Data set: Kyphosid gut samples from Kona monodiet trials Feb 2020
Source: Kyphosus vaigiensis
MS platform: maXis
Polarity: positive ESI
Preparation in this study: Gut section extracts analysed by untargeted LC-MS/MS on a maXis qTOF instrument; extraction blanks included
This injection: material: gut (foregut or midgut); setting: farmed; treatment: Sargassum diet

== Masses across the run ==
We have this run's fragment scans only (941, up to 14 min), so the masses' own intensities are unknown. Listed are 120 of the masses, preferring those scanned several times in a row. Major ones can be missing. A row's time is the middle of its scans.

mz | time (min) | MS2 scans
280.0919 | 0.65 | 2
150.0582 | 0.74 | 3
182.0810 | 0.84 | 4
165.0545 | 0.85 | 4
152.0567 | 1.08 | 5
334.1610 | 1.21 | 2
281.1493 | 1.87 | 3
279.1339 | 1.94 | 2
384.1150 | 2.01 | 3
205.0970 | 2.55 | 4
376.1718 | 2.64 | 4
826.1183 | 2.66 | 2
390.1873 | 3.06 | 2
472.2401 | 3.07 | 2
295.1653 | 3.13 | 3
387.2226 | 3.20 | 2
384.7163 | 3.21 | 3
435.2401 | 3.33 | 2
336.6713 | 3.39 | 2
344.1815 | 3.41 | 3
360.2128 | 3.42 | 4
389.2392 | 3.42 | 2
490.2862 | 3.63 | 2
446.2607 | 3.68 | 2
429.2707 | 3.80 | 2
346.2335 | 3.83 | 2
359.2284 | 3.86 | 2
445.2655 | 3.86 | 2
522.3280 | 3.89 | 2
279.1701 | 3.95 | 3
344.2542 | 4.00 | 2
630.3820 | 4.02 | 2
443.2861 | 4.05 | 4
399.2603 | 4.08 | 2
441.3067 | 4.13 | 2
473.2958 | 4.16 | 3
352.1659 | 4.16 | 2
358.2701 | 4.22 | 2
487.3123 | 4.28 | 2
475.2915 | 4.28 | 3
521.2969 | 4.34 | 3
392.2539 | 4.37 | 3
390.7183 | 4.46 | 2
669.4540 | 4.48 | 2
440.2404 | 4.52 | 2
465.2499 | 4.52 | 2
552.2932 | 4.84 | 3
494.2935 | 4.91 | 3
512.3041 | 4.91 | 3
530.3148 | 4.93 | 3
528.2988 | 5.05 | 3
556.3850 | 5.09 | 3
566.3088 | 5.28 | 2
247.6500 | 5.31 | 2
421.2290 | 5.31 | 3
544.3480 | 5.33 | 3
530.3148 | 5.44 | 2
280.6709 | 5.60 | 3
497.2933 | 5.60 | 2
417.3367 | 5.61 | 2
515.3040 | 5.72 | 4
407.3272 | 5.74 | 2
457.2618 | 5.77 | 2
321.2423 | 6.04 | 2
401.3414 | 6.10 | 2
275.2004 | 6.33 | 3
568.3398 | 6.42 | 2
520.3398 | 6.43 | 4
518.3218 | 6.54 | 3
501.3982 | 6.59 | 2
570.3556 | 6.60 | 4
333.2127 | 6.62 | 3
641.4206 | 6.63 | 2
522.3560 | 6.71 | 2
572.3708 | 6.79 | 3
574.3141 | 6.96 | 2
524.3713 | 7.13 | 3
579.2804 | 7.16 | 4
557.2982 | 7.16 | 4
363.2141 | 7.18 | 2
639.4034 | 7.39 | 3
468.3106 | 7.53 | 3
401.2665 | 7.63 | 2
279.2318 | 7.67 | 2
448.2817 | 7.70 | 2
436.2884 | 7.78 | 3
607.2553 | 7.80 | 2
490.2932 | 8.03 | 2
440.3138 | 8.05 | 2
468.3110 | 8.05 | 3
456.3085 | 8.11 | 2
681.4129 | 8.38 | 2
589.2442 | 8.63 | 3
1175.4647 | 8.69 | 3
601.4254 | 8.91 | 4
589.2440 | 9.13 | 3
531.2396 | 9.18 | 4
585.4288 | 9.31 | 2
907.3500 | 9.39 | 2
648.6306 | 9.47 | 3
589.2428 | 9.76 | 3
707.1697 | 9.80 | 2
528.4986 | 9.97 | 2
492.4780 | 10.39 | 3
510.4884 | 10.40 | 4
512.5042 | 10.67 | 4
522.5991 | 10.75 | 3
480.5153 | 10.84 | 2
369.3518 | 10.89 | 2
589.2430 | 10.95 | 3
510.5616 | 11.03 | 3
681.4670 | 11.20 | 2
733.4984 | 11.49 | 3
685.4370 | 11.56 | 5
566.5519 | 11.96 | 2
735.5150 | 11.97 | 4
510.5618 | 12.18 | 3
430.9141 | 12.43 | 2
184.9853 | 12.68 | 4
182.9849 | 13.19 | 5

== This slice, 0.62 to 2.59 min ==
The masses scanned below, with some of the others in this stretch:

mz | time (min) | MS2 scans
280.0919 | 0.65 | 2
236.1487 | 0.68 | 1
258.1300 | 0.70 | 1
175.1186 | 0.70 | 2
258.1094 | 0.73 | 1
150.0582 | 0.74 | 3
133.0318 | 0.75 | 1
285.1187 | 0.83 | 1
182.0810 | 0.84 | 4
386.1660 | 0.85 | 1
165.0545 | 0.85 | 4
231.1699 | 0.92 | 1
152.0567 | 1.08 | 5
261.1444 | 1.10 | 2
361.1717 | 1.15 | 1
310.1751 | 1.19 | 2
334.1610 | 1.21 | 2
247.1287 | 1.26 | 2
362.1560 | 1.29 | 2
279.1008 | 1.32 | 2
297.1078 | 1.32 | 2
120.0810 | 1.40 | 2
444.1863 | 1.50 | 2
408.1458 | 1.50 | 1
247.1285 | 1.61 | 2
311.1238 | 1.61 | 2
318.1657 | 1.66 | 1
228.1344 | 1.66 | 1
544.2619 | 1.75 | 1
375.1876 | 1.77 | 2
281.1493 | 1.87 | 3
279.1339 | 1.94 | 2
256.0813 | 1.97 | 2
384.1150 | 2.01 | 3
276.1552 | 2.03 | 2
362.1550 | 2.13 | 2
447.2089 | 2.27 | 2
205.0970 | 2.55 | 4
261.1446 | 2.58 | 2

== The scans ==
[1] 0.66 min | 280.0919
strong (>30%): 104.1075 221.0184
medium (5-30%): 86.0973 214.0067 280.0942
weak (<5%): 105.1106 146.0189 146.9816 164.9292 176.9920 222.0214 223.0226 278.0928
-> Best structure, with high confidence: Glycero-3-phosphocholine, C[N+](C)(C)CCOP(=O)([O-])OCC(O)CO (C8H20NO6P, [M+Na]+). Likely class: Glycerophospholipids.
Assigned peaks: 280.0942 = precursor; 221.0184 = C5H11NaO6P+ (C3H9N lost); 104.1075 = C5H14NO+ choline; 86.0973 = C5H12N+
Chance of each structure for C8H20NO6P [M+Na]+: Glycero-3-phosphocholine, C[N+](C)(C)CCOP(=O)([O-])OCC(O)CO, p=0.96; none of these, p=0.04

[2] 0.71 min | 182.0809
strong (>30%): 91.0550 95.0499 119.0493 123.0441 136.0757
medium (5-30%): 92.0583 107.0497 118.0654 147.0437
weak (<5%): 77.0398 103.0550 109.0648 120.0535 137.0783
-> [M+H]+ of Tyrosine (C9H11NO3); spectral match. NC(Cc1ccc(O)cc1)C(=O)O. Class: Organic acids and derivatives > Carboxylic acids and derivatives.
Assigned peaks: 147.0437 = C9H7O2+ (H2O + NH3 lost); 136.0757 = C8H10NO+ tyrosine immonium; 123.0441 = C7H7O2+ (C2H5NO lost); 119.0493 = C8H7O+ (CH5NO2 lost); 118.0654 = C8H8N+ (CH2O2 + H2O lost); 109.0648 = C7H9O+ (C2H3NO2 lost); 107.0497 = C7H7O+ hydroxybenzyl; 103.0550 = C8H7+ (CH5NO3 lost); 95.0499 = C6H7O+ (C3H5NO2 lost); 91.0550 = C7H7+ benzyl/tropylium

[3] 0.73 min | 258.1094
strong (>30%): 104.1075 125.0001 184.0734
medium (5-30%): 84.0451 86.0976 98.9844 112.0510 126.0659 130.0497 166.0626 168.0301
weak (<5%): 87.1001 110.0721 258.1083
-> Comes out with scan 1, and together they fit one molecule, C8H20NO6P, as [M+Na]+ there and [M+H]+ here. [M+H]+ of C8H20NO6P. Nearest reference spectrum Glycero-3-phosphocholine, C[N+](C)(C)CCOP(=O)([O-])OCC(O)CO; the fit is partial, so an isomer is as likely. Compound class: Glycerophospholipids.
Assigned peaks: 258.1083 = precursor; 184.0734 = C5H15NO4P+ (C3H6O2 lost); 166.0626 = C5H13NO3P+ (C3H8O3 lost); 125.0001 = C2H6O4P+; 104.1075 = C5H14NO+; 98.9844 = H4O4P+

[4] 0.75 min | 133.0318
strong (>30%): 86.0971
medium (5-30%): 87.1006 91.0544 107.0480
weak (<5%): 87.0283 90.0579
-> No formula scored well. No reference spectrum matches.

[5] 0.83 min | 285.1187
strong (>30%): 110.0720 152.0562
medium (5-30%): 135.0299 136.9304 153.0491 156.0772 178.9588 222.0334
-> Ion C11H17N4O5+, likely [M+H]+ of C11H16N4O5; structure open.
Assigned peaks: 156.0772 = C6H10N3O2+; 152.0562 = C4H10NO5+; 135.0299 = C5H3N4O+; 110.0720 = C5H8N3+

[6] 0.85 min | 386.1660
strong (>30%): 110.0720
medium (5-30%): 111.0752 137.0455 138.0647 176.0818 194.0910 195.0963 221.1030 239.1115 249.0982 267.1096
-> Ion C15H24N5O7+, likely [M+H]+ of C15H23N5O7; structure open. Likely class: Polypeptides.
Assigned peaks: 267.1096 = C11H15N4O4+; 249.0982 = C11H13N4O3+; 176.0818 = C9H10N3O+; 110.0720 = C5H8N3+
Chance of each structure for C15H23N5O7 [M+H]+: CC(O)C(NC(=O)C(CCC(=O)O)NC(=O)C(N)Cc1cnc[nH]1)C(=O)O, p=0.48; none of these, p=0.52

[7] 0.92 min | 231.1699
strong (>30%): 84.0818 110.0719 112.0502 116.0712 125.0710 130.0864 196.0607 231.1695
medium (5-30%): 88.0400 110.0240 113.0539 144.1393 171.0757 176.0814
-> Ion formula probably C11H23N2O3+. Likely class: Carboxylic acids and derivatives. This scan alone may not settle the call.
Assigned peaks: 231.1695 = precursor; 144.1393 = C8H18NO+ (C3H5NO2 lost); 130.0864 = C6H12NO2+; 125.0710 = C6H9N2O+; 116.0712 = C5H10NO2+; 110.0240 = C5H4NO2+; 88.0400 = C3H6NO2+; 84.0818 = C5H10N+
Chance of each structure for C11H22N2O3 [M+H]+: 2-acetamido-6-(propylamino)hexanoic acid, CCCNCCCCC(NC(C)=O)C(=O)O, p=0.11; 2-acetamido-6-(propan-2-ylamino)hexanoic acid, CC(=O)NC(CCCCNC(C)C)C(=O)O, p=0.05; none of these, p=0.84

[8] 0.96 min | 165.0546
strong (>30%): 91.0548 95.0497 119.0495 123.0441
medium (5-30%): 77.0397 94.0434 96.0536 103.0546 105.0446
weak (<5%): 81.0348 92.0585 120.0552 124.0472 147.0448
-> This mass peaks at the same time as that of scan 2, and the two masses fit one molecule, C9H11NO3, as [M+H]+ there and [M+H-NH3]+ here. So this ion is probably C9H9O3+.
Assigned peaks: 123.0441 = C7H7O2+ (C2H2O lost); 119.0495 = C8H7O+ (CH2O2 lost); 103.0546 = C8H7+ (CH2O3 lost); 95.0497 = C6H7O+ (C3H2O2 lost); 91.0548 = C7H7+ (C2H2O3 lost)

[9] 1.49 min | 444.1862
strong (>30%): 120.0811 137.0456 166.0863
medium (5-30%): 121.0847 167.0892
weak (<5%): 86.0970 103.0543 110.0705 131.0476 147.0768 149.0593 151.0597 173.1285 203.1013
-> Neutral losses: C12H20O10 to 120.0811. Low-mass fragments fit 137.0456 C5H5N4O+, 120.0811 C8H10N+. No formula scored well. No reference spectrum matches.

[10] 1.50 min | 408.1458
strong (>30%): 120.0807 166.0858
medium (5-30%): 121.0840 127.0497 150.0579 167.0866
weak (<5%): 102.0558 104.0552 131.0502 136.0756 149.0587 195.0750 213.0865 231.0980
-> Low-mass fragments fit 127.0497 C5H7N2O2+, 120.0807 C8H10N+. No formula scored well. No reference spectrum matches.

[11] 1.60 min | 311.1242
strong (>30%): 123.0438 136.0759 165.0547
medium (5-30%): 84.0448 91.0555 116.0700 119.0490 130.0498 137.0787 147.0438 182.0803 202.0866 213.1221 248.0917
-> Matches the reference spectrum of Glutamyltyrosine. Formula C14H18N2O6, ion [M+H]+, structure NC(CCC(=O)NC(Cc1ccc(O)cc1)C(=O)O)C(=O)O. A positional isomer or stereoisomer could give the same spectrum. Belongs to Organic acids and derivatives > Carboxylic acids and derivatives.
Assigned peaks: 248.0917 = C13H14NO4+ (CH5NO2 lost); 202.0866 = C12H12NO2+; 165.0547 = C9H9O3+; 147.0438 = C9H7O2+; 136.0759 = C8H10NO+ tyrosine immonium; 130.0498 = C5H8NO3+; 123.0438 = C7H7O2+; 119.0490 = C8H7O+; 84.0448 = C4H6NO+

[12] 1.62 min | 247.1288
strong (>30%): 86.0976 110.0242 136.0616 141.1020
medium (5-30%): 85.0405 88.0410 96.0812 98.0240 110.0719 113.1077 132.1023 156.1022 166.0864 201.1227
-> Composition C10H19N2O5+; not identified further. Likely class: Carboxylic acids and derivatives.
Assigned peaks: 201.1227 = C9H17N2O3+ (CH2O2 lost); 166.0864 = C9H12NO2+; 156.1022 = C8H14NO2+ (C2H5NO3 lost); 141.1020 = C7H13N2O+; 132.1023 = C6H14NO2+; 113.1077 = C6H13N2+; 110.0242 = C5H4NO2+; 98.0240 = C4H4NO2+; 96.0812 = C6H10N+; 85.0405 = C3H5N2O+

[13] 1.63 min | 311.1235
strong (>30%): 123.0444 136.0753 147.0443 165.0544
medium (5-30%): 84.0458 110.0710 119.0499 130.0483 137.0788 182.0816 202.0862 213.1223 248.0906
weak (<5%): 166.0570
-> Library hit: Glutamyltyrosine; C14H18N2O6; [M+H]+; NC(CCC(=O)NC(Cc1ccc(O)cc1)C(=O)O)C(=O)O. No standard was run, so an isomer is possible. Class: Carboxylic acids and derivatives.
Assigned peaks: 202.0862 = C12H12NO2+; 182.0816 = C9H12NO3+; 165.0544 = C9H9O3+; 147.0443 = C9H7O2+; 136.0753 = C8H10NO+ tyrosine immonium; 123.0444 = C7H7O2+; 119.0499 = C8H7O+

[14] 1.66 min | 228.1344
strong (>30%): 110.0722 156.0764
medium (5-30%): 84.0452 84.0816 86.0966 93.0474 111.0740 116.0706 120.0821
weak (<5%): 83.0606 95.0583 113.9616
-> Ion formula probably C10H18N3O3+. This ion alone may not settle the call.
Assigned peaks: 156.0764 = C6H10N3O2+ (C4H8O lost); 116.0706 = C5H10NO2+; 110.0722 = C5H8N3+; 86.0966 = C5H12N+; 84.0816 = C5H10N+; 84.0452 = C4H6NO+; 83.0606 = C4H7N2+

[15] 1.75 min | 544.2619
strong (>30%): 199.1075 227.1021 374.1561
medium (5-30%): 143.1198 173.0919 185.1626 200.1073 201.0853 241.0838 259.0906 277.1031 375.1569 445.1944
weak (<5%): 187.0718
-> Tentatively CC(NC(=O)C(N)C(C)C)C(=O)N1CCCC1C(=O)NC(CCC(=O)O)C(=O)NC(CCC(=O)O)C(=O)O or a related isomer (C23H37N5O10, [M+H]+). Likely class: Polypeptides.
Assigned peaks: 374.1561 = C15H24N3O8+; 277.1031 = C10H17N2O7+; 227.1021 = C10H15N2O4+; 200.1073 = C13H14NO+; 199.1075 = C9H15N2O3+; 187.0718 = C7H11N2O4+; 173.0919 = C7H13N2O3+
Chance of each structure for C23H37N5O10 [M+H]+: CC(NC(=O)C(N)C(C)C)C(=O)N1CCCC1C(=O)NC(CCC(=O)O)C(=O)NC(CCC(=O)O)C(=O)O, p=0.36; CC(N)C(=O)NC(C(=O)N1CCCC1C(=O)NC(CCC(=O)O)C(=O)NC(CCC(=O)O)C(=O)O)C(C)C (in silico), p=0.04; none of these, p=0.60

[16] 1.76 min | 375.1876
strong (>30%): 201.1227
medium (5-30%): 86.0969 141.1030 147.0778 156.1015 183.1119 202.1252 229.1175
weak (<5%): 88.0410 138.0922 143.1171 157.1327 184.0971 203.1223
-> Ion C15H27N4O7+, likely [M+H]+ of C15H26N4O7; structure open. Likely class: Polypeptides.
Assigned peaks: 229.1175 = C10H17N2O4+; 201.1227 = C9H17N2O3+; 184.0971 = C9H14NO3+; 156.1015 = C8H14NO2+; 141.1030 = C7H13N2O+; 86.0969 = C5H12N+
Chance of each structure for C15H26N4O7 [M+H]+: Asp-Ile-Gln, CCC(C)C(NC(=O)C(N)CC(=O)O)C(=O)NC(CCC(N)=O)C(=O)O, p=0.07; Asp-Leu-Gln, CC(C)CC(NC(=O)C(N)CC(=O)O)C(=O)NC(CCC(N)=O)C(=O)O, p=0.03; none of these, p=0.90

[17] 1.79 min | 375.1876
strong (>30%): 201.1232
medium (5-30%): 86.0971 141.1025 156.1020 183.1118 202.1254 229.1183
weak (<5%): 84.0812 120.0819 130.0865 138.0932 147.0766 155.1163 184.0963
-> Ion C15H27N4O7+, likely [M+H]+ of C15H26N4O7; structure open. Likely class: Polypeptides.
Assigned peaks: 229.1183 = C10H17N2O4+; 201.1232 = C9H17N2O3+; 184.0963 = C9H14NO3+; 156.1020 = C8H14NO2+; 147.0766 = C5H11N2O3+; 141.1025 = C7H13N2O+; 86.0971 = C5H12N+
Chance of each structure for C15H26N4O7 [M+H]+: Asp-Ile-Gln, CCC(C)C(NC(=O)C(N)CC(=O)O)C(=O)NC(CCC(N)=O)C(=O)O, p=0.07; Asp-Leu-Gln, CC(C)CC(NC(=O)C(N)CC(=O)O)C(=O)NC(CCC(N)=O)C(=O)O, p=0.03; none of these, p=0.90

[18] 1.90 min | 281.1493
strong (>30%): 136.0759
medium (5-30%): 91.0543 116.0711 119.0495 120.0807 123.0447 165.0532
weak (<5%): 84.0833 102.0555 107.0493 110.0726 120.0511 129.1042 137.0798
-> Tyrosyl-Valine, CC(C)C(NC(=O)C(N)Cc1ccc(O)cc1)C(=O)O or a close isomer (C14H20N2O4, [M+H]+). Likely class: Carboxylic acids and derivatives.
Assigned peaks: 136.0759 = C8H10NO+; 123.0447 = C7H7O2+; 120.0807 = C8H10N+; 119.0495 = C8H7O+; 116.0711 = C5H10NO2+; 91.0543 = C7H7+

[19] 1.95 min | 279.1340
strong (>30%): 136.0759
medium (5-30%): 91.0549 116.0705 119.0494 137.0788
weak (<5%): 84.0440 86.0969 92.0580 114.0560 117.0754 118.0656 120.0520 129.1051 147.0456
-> [M+H]+ of C14H18N2O4. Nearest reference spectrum tyrosyl-proline, NC(Cc1ccc(O)cc1)C(=O)N1CCCC1C(=O)O; the fit is partial, so an isomer is as likely. (Carboxylic acids and derivatives).
Assigned peaks: 136.0759 = C8H10NO+; 119.0494 = C8H7O+; 118.0656 = C8H8N+; 116.0705 = C5H10NO2+; 114.0560 = C5H8NO2+; 91.0549 = C7H7+

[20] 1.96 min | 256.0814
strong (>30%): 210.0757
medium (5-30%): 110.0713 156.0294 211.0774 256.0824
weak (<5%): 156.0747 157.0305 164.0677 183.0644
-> Composition C11H14NO6+; not identified further.
Assigned peaks: 256.0824 = precursor; 210.0757 = C10H12NO4+ (CH2O2 lost); 156.0294 = C6H6NO4+

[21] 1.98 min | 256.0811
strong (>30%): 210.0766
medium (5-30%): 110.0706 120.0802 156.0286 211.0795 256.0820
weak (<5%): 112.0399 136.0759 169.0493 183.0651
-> Composition C11H14NO6+; not identified further.
Assigned peaks: 256.0820 = precursor; 210.0766 = C10H12NO4+ (CH2O2 lost); 183.0651 = C9H11O4+ (C2H3NO2 lost); 156.0286 = C6H6NO4+; 136.0759 = C8H10NO+; 120.0802 = C8H10N+

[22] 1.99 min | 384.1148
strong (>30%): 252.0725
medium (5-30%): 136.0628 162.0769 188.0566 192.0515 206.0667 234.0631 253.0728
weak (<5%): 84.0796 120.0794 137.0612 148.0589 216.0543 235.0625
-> [M+H]+, C14H17N5O8, O=C(O)CC(Nc1ncnc2c1ncn2C1OC(CO)C(O)C1O)C(=O)O, S-N6-succinyladenosine [level 2] Regioisomers cannot be ruled out by MS2. (Purine nucleosides).
Assigned peaks: 253.0728 = C13H9N4O2+; 252.0725 = C9H10N5O4+; 234.0631 = C9H8N5O3+; 192.0515 = C7H6N5O2+; 188.0566 = C8H6N5O+; 136.0628 = C5H6N5+ protonated adenine

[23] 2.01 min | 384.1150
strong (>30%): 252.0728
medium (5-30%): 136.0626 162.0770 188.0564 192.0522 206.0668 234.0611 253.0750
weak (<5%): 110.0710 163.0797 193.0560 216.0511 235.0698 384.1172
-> [M+H]+, C14H17N5O8, O=C(O)CC(Nc1ncnc2c1ncn2C1OC(CO)C(O)C1O)C(=O)O, S-N6-succinyladenosine [level 2] Isomers are not excluded. Class: Nucleosides, nucleotides, and analogues > Purine nucleosides.
Assigned peaks: 384.1172 = precursor; 252.0728 = C9H10N5O4+; 234.0611 = C8H12NO7+; 192.0522 = C7H6N5O2+; 136.0626 = C5H6N5+ protonated adenine

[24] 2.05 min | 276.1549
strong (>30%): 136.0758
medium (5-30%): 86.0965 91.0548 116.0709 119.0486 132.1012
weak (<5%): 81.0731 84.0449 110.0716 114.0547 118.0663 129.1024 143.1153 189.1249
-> Low-mass fragments fit 116.0709 C5H10NO2+, 91.0548 C7H7+, 86.0965 C5H12N+. Ranked ion formulas (unconfirmed): C11H22N3O5+, score 0.17. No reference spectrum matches.

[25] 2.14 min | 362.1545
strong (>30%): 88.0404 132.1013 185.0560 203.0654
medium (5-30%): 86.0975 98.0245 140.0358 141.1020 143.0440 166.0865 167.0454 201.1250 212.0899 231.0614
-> Tentatively Asp-Asp-Leu, CC(C)CC(NC(=O)C(CC(=O)O)NC(=O)C(N)CC(=O)O)C(=O)O or a related isomer (C14H23N3O8, [M+H]+). Likely class: Polypeptides.
Assigned peaks: 231.0614 = C8H11N2O6+; 185.0560 = C7H9N2O4+; 167.0454 = C7H7N2O3+; 166.0865 = C9H12NO2+; 141.1020 = C7H13N2O+; 132.1013 = C6H14NO2+; 98.0245 = C4H4NO2+; 88.0404 = C3H6NO2+; 86.0975 = C5H12N+
Chance of each structure for C14H23N3O8 [M+H]+: Asp-Asp-Leu, CC(C)CC(NC(=O)C(CC(=O)O)NC(=O)C(N)CC(=O)O)C(=O)O, p=0.21; Asp-Asp-Ile, CCC(C)C(NC(=O)C(CC(=O)O)NC(=O)C(N)CC(=O)O)C(=O)O, p=0.07; none of these, p=0.72

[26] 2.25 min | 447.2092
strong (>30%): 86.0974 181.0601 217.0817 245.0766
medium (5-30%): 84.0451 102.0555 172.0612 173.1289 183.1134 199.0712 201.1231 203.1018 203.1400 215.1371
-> Ion C18H31N4O9+, likely [M+H]+ of C18H30N4O9; structure open. Likely class: Polypeptides.
Assigned peaks: 245.0766 = C9H13N2O6+; 217.0817 = C8H13N2O5+; 203.1400 = C9H19N2O3+; 201.1231 = C9H17N2O3+; 199.0712 = C8H11N2O4+; 183.1134 = C9H15N2O2+; 181.0601 = C8H9N2O3+; 173.1289 = C8H17N2O2+; 172.0612 = C7H10NO4+; 102.0555 = C4H8NO2+; 86.0974 = C5H12N+; 84.0451 = C4H6NO+
Chance of each structure for C18H30N4O9 [M+H]+: CC(C)CC(NC(=O)C(CCC(=O)O)NC(=O)C(N)CC(=O)O)C(=O)NC(C)C(=O)O (in silico), p=0.07; CCC(C)C(NC(=O)C(CCC(=O)O)NC(=O)C(N)CC(=O)O)C(=O)NC(C)C(=O)O (in silico), p=0.04; none of these, p=0.89

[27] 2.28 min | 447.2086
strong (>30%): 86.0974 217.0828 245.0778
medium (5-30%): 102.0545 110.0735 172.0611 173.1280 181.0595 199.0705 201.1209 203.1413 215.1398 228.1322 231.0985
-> Ion C18H31N4O9+, likely [M+H]+ of C18H30N4O9; structure open. Likely class: Polypeptides.
Assigned peaks: 245.0778 = C9H13N2O6+; 231.0985 = C9H15N2O5+; 217.0828 = C8H13N2O5+; 215.1398 = C10H19N2O3+; 203.1413 = C12H17N3+•; 199.0705 = C8H11N2O4+; 173.1280 = C8H17N2O2+; 172.0611 = C7H10NO4+; 102.0545 = C4H8NO2+; 86.0974 = C5H12N+
Chance of each structure for C18H30N4O9 [M+H]+: CC(C)CC(NC(=O)C(CCC(=O)O)NC(=O)C(N)CC(=O)O)C(=O)NC(C)C(=O)O (in silico), p=0.07; CCC(C)C(NC(=O)C(CCC(=O)O)NC(=O)C(N)CC(=O)O)C(=O)NC(C)C(=O)O (in silico), p=0.04; none of these, p=0.89

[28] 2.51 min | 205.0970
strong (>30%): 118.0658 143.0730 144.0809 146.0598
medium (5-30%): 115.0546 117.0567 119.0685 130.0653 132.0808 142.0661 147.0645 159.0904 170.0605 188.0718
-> C11H12N2O2, seen as [M+H]+. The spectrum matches Tryptophan, NC(Cc1c[nH]c2ccccc12)C(=O)O (MSI level 2). Compound class: Indoles and derivatives.
Assigned peaks: 170.0605 = C11H8NO+ (H2O + NH3 lost); 146.0598 = C9H8NO+ (C2H5NO lost); 144.0809 = C10H10N+ (CH3NO2 lost); 143.0730 = C10H9N+•; 142.0661 = C10H8N+ (CH5NO2 lost); 132.0808 = C9H10N+ (C2H3NO2 lost); 130.0653 = C9H8N+ indolylmethyl (quinolinium); 118.0658 = C8H8N+ (C3H5NO2 lost); 117.0567 = C8H7N+•; 115.0546 = C9H7+ (C2H6N2O2 lost)

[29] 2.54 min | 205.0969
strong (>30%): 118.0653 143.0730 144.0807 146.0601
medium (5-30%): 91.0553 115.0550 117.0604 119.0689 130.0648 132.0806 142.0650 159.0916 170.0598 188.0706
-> [M+H]+ of Tryptophan (C11H12N2O2); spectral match. NC(Cc1c[nH]c2ccccc12)C(=O)O Isomers are not excluded. Class: Organoheterocyclic compounds / Indoles and derivatives.
Assigned peaks: 188.0706 = C11H10NO2+ (NH3 lost); 170.0598 = C11H8NO+ (H2O + NH3 lost); 159.0916 = C10H11N2+ tryptophan immonium; 146.0601 = C9H8NO+ (C2H5NO lost); 144.0807 = C10H10N+ (CH3NO2 lost); 143.0730 = C10H9N+•; 142.0650 = C10H8N+ (CH5NO2 lost); 132.0806 = C9H10N+ (C2H3NO2 lost); 130.0648 = C9H8N+ indolylmethyl (quinolinium); 118.0653 = C8H8N+ (C3H5NO2 lost); 115.0550 = C9H7+ (C2H6N2O2 lost); 91.0553 = C7H7+

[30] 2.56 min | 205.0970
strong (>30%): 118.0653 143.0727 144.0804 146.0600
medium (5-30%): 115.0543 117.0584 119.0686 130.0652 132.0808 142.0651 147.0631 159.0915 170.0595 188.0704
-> C11H12N2O2, seen as [M+H]+. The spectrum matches Tryptophan, NC(Cc1c[nH]c2ccccc12)C(=O)O (MSI level 2). Belongs to Indoles and derivatives.
Assigned peaks: 188.0704 = C11H10NO2+ (NH3 lost); 170.0595 = C11H8NO+ (H2O + NH3 lost); 159.0915 = C10H11N2+ tryptophan immonium; 146.0600 = C9H8NO+ (C2H5NO lost); 144.0804 = C10H10N+ (CH3NO2 lost); 143.0727 = C10H9N+•; 142.0651 = C10H8N+ (CH5NO2 lost); 132.0808 = C9H10N+ (C2H3NO2 lost); 130.0652 = C9H8N+ indolylmethyl (quinolinium); 118.0653 = C8H8N+ (C3H5NO2 lost); 115.0543 = C9H7+ (C2H6N2O2 lost)

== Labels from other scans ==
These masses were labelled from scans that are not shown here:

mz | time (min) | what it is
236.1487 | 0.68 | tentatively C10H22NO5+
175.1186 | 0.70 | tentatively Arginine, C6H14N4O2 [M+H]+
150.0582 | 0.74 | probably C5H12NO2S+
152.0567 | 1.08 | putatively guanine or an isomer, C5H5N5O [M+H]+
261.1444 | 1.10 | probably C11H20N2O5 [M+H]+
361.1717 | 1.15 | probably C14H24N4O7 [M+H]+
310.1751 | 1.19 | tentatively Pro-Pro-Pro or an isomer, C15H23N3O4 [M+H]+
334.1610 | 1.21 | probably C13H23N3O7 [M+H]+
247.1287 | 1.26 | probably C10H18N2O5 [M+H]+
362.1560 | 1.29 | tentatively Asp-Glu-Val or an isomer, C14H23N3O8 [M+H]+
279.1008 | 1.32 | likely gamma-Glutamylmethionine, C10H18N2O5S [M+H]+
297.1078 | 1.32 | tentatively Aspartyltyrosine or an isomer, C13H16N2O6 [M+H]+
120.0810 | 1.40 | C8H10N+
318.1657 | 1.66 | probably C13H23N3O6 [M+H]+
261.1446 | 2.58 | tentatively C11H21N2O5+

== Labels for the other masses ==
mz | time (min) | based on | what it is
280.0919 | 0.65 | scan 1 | Glycero-3-phosphocholine, C8H20NO6P [M+Na]+
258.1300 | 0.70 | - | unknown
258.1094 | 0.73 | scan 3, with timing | probably [M+H]+ of the molecule that gives 280.0919 (Glycero-3-phosphocholine)
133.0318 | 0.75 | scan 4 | unknown
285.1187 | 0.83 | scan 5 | probably C11H16N4O5 [M+H]+
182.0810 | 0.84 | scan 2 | putatively Tyrosine, C9H11NO3 [M+H]+
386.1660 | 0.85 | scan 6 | probably C15H23N5O7 [M+H]+
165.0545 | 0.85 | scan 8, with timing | probably [M+H-NH3]+ of the molecule that gives 182.0810 (putatively Tyrosine)
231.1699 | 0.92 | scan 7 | tentatively C11H23N2O3+
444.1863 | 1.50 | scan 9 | unknown
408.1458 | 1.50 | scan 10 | unknown
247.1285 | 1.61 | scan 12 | C10H19N2O5+
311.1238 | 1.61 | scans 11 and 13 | putatively Glutamyltyrosine, C14H18N2O6 [M+H]+
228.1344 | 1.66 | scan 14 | tentatively C10H18N3O3+
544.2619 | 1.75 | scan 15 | tentatively CC(NC(=O)C(N)C(C)C)C(=O)N1CCCC1C(=O)NC(CCC(=O)O)C(=O)NC(CCC(=O)O)C(=O)O or an isomer, C23H37N5O10 [M+H]+
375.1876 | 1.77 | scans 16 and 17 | probably C15H26N4O7 [M+H]+
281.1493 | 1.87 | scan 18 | Tyrosyl-Valine or an isomer, C14H20N2O4 [M+H]+
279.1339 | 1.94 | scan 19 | tentatively tyrosyl-proline or an isomer, C14H18N2O4 [M+H]+
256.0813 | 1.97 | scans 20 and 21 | C11H14NO6+
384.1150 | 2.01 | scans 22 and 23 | putatively S-N6-succinyladenosine, C14H17N5O8 [M+H]+
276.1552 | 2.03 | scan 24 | unknown
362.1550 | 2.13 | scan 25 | tentatively Asp-Asp-Leu or an isomer, C14H23N3O8 [M+H]+
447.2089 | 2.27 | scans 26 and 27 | probably C18H30N4O9 [M+H]+
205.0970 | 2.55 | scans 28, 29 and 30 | putatively Tryptophan, C11H12N2O2 [M+H]+

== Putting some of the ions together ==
- At 0.65 min, 2 masses probably come from one molecule, Glycero-3-phosphocholine (C8H20NO6P): 280.0919 [M+Na]+ and 258.1094 [M+H]+.
- At 0.84 min, 2 masses probably come from one molecule, putatively Tyrosine (C9H11NO3): 182.0810 [M+H]+ and 165.0545 [M+H-NH3]+.